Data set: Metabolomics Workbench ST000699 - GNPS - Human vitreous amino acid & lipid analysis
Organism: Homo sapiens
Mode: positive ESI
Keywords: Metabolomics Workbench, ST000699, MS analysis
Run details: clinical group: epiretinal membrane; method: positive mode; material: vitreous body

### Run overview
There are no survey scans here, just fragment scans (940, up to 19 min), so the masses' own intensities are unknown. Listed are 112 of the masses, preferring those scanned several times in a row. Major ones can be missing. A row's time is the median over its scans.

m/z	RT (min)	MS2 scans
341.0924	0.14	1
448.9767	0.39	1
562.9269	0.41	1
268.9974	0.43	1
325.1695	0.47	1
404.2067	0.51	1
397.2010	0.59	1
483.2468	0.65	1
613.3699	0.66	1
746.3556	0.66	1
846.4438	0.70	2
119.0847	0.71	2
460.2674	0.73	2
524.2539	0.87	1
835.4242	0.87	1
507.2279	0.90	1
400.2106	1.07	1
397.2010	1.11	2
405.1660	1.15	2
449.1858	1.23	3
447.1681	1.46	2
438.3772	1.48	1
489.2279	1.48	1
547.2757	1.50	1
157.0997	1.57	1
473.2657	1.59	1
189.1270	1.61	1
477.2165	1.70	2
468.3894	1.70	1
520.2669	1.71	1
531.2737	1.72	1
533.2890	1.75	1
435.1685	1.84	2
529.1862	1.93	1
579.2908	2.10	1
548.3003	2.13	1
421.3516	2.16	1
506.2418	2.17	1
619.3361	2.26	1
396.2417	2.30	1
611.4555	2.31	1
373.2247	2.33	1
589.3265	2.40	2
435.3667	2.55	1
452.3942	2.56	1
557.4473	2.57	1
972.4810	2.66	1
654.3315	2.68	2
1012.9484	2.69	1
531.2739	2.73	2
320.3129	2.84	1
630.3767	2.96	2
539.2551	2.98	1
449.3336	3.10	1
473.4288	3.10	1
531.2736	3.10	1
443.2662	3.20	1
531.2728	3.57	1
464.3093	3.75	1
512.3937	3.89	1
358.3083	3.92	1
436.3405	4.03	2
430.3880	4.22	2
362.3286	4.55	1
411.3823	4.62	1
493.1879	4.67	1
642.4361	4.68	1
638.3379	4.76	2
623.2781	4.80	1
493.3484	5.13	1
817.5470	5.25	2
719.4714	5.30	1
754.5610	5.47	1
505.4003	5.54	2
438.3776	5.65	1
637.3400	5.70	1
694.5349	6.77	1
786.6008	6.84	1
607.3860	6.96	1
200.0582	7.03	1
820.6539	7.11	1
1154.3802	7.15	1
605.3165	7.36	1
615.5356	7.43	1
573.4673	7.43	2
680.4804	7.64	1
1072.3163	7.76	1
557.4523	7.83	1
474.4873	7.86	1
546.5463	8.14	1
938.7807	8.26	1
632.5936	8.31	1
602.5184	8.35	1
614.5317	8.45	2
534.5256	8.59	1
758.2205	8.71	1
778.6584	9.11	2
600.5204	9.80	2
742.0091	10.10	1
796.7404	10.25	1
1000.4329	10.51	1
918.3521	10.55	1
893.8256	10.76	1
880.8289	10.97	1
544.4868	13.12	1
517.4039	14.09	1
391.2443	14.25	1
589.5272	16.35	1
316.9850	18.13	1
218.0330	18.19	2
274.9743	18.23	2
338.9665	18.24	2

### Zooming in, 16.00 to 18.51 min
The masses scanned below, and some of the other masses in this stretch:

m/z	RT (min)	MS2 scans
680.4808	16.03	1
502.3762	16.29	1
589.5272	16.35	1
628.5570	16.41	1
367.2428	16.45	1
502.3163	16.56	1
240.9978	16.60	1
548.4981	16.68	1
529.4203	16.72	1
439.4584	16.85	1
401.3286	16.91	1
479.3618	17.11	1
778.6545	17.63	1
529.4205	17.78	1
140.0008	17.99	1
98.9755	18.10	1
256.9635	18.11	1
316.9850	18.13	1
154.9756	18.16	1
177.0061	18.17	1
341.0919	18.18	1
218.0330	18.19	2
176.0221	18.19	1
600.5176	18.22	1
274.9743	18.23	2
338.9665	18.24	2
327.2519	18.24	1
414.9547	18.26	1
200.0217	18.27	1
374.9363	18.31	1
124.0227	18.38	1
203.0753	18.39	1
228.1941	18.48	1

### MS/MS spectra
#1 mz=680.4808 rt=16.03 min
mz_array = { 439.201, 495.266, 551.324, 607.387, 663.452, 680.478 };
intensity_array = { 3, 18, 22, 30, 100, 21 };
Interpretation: [M+NH4]+ of C42H63O4P; probably Tris(2,4-di-tert-butylphenyl)phosphate, CC(C)(C)c1ccc(OP(=O)(Oc2ccc(C(C)(C)C)cc2C(C)(C)C)Oc2ccc(C(C)(C)C)cc2C(C)(C)C)c(C(C)(C)C)c1 or a near isomer. Estimated probability 0.78. Class: Organic phosphoric acids and derivatives.
Structure candidates for C42H63O4P [M+NH4]+, most likely first:
- Tris(2,4-di-tert-butylphenyl)phosphate, CC(C)(C)c1ccc(OP(=O)(Oc2ccc(C(C)(C)C)cc2C(C)(C)C)Oc2ccc(C(C)(C)C)cc2C(C)(C)C)c(C(C)(C)C)c1: 0.36
- tris(3,5-ditert-butylphenyl) phosphate, CC(C)(C)c1cc(OP(=O)(Oc2cc(C(C)(C)C)cc(C(C)(C)C)c2)Oc2cc(C(C)(C)C)cc(C(C)(C)C)c2)cc(C(C)(C)C)c1: 0.04
- none of these: 0.60
Assigned peaks:
- m/z 495.266 C30H40O4P+
- m/z 551.324 C34H48O4P+
- m/z 607.387 C38H56O4P+
- m/z 663.452 C42H64O4P+
- m/z 680.478 precursor

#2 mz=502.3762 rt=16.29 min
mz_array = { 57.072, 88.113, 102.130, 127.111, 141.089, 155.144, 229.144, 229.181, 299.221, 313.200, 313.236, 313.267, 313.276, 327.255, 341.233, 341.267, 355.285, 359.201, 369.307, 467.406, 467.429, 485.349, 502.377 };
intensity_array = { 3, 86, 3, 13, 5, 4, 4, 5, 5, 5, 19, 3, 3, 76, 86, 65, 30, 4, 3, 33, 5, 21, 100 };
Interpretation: Neutral losses: NH3 to 485.349. Fragments with one fitting formula: 88.113 C5H14N+. Ranked ion formulas (unconfirmed): C27H52NO7+ 0.28. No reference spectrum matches.

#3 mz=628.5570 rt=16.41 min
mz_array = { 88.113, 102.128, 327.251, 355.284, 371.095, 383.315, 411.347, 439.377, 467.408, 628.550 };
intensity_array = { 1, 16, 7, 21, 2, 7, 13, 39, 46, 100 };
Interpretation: The ion is C37H74NO6+. Estimated probability 0.98. Class: Glycerolipids.
Assigned peaks:
- m/z 327.251 C19H35O4+
- m/z 355.284 C21H39O4+
- m/z 383.315 C23H43O4+
- m/z 411.347 C25H47O4+
- m/z 439.377 C27H51O4+
- m/z 467.408 C29H55O4+
- m/z 628.550 precursor

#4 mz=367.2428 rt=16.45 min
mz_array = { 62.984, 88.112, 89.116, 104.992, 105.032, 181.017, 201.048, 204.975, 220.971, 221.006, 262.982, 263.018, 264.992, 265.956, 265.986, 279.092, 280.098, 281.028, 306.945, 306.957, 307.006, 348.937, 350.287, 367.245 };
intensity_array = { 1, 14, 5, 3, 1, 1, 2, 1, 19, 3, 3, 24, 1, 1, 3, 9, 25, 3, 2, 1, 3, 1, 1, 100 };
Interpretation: Best ion formula, uncertain: C19H36NaO5+. This ion alone may not settle the call.

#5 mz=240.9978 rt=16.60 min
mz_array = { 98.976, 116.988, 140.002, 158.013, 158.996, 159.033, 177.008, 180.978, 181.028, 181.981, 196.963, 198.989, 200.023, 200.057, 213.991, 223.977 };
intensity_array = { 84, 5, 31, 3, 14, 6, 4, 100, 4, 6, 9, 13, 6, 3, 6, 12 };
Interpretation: Neutral losses: C2H2O to 198.989, C2H4O2 to 180.978. No confident formula. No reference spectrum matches.

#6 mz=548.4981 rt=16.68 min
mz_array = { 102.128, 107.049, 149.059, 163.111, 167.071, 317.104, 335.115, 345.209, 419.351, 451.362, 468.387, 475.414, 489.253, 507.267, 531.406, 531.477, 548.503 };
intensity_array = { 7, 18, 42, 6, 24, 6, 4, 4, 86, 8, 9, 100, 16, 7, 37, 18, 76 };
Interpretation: [M+NH4]+ of C35H62O3; probably Irganox 1076, CCCCCCCCCCCCCCCCCCOC(=O)CCc1cc(C(C)(C)C)c(O)c(C(C)(C)C)c1 or a near isomer. Estimated probability 0.85.
Structure candidates for C35H62O3 [M+NH4]+, most likely first:
- Irganox 1076, CCCCCCCCCCCCCCCCCCOC(=O)CCc1cc(C(C)(C)C)c(O)c(C(C)(C)C)c1: 0.37
- octadecyl 3-(2,3-ditert-butyl-4-hydroxyphenyl)propanoate, CCCCCCCCCCCCCCCCCCOC(=O)CCc1ccc(O)c(C(C)(C)C)c1C(C)(C)C: 0.03
- none of these: 0.60
Assigned peaks:
- m/z 107.049 C7H7O+
- m/z 149.059 C9H9O2+
- m/z 163.111 C11H15O+
- m/z 167.071 C9H11O3+
- m/z 419.351 C27H47O3+
- m/z 475.414 C31H55O3+
- m/z 531.477 C35H63O3+
- m/z 548.503 precursor

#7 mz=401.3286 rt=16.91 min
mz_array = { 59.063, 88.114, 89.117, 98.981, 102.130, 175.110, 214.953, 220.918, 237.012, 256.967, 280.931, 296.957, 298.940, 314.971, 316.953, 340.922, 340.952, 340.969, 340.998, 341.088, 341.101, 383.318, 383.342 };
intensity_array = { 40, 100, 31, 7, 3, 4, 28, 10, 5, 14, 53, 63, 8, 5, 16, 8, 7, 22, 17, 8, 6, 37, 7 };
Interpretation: Neutral losses: H2O to 383.318. Fragments with one fitting formula: 88.114 C5H14N+. No confident formula. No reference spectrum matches.

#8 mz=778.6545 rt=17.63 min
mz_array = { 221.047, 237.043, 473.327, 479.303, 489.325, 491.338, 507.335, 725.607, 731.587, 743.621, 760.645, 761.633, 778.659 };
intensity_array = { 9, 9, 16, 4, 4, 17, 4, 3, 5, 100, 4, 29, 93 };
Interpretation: Neutral losses: NH3 to 761.633, H2O + NH3 to 743.621. No confident formula. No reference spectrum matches.

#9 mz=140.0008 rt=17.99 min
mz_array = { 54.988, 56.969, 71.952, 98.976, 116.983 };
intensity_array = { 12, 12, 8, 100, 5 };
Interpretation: Reads as inorganic or metal-containing ion. Estimated probability 0.80.

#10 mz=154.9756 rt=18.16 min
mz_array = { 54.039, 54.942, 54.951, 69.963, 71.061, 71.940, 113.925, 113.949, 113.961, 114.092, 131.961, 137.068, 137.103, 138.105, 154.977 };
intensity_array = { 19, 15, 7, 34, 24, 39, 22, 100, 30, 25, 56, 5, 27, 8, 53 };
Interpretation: Reads as inorganic or metal-containing ion. Estimated probability 0.80.

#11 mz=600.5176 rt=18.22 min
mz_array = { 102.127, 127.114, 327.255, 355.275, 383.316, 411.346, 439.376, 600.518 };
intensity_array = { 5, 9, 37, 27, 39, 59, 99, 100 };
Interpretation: The ion is C35H70NO6+. Estimated probability 1.00. Class: Glycerolipids.
Assigned peaks:
- m/z 327.255 C19H35O4+
- m/z 383.316 C23H43O4+
- m/z 411.346 C25H47O4+
- m/z 439.376 C27H51O4+
- m/z 600.518 precursor

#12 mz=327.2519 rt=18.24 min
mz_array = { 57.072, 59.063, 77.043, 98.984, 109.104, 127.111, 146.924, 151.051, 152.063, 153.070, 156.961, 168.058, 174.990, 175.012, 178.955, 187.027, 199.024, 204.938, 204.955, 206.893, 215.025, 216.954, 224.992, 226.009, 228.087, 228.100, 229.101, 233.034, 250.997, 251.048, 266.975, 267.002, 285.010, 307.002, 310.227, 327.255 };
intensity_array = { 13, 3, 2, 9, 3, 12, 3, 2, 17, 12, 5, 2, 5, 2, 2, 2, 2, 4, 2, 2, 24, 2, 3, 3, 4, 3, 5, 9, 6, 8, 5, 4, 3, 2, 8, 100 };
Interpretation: Best ion formula, uncertain: C19H35O4+. Possibly formed in the source.

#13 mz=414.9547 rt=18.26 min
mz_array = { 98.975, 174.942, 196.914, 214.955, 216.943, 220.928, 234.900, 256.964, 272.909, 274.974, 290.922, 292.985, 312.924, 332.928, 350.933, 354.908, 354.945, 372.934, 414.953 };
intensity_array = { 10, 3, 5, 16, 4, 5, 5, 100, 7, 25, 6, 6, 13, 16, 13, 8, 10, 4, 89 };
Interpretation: Reads as inorganic or metal-containing ion. Estimated probability 0.80.

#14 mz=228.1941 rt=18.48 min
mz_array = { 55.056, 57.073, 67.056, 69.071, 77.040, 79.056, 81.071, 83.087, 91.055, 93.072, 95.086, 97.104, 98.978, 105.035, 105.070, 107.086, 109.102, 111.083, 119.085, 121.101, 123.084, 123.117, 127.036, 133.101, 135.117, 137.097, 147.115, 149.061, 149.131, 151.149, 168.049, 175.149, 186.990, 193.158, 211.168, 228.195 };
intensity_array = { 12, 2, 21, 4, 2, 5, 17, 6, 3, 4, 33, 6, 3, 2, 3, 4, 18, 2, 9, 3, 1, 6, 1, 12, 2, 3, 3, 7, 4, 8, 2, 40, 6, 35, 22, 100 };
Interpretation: The ion is C13H26NO2+. Estimated probability 1.00.
Assigned peaks:
- m/z 67.056 C5H7+
- m/z 69.071 C5H9+
- m/z 81.071 C6H9+
- m/z 83.087 C6H11+
- m/z 91.055 C7H7+
- m/z 95.086 C7H11+
- m/z 105.070 C8H9+
- m/z 107.086 C8H11+
- m/z 109.102 C8H13+
- m/z 119.085 C9H11+
- m/z 121.101 C9H13+
- m/z 123.117 C9H15+
- m/z 133.101 C10H13+
- m/z 135.117 C10H15+
- m/z 151.149 C11H19+
- m/z 175.149 C13H19+
- m/z 193.158 C13H21O+
- m/z 211.168 C13H23O2+
- m/z 228.195 precursor

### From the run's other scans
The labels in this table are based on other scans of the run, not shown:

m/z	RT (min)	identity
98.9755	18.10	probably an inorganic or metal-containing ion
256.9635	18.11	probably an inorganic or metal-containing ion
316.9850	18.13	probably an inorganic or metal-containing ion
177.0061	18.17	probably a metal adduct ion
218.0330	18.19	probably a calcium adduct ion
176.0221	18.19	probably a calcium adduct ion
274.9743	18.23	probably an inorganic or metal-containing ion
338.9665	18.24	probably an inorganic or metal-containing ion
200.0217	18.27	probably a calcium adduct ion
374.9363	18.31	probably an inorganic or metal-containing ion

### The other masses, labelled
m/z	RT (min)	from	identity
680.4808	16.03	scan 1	likely Tris(2,4-di-tert-butylphenyl)phosphate or an isomer, C42H63O4P [M+NH4]+, usually a lab contaminant
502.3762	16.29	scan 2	unassigned
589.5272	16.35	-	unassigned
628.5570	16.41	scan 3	C37H74NO6+
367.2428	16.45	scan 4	tentatively C19H36NaO5+
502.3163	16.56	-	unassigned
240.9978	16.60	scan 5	unassigned
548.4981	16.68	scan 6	likely Irganox 1076 or an isomer, C35H62O3 [M+NH4]+, usually a lab contaminant
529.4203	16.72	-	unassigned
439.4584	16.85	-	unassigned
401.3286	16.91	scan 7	unassigned
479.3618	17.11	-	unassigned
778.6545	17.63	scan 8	unassigned
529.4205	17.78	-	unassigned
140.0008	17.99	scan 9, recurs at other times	probably an inorganic or metal-containing ion (perhaps background, or a peak's tail)
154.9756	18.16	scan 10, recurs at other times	probably an inorganic or metal-containing ion (perhaps background, or a peak's tail)
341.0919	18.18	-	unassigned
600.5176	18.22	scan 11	C35H70NO6+
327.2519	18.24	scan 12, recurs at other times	tentatively C19H35O4+ (perhaps background, or a peak's tail)
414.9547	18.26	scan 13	probably an inorganic or metal-containing ion
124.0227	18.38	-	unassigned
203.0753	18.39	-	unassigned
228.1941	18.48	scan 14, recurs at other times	C13H26NO2+ (perhaps background, or a peak's tail)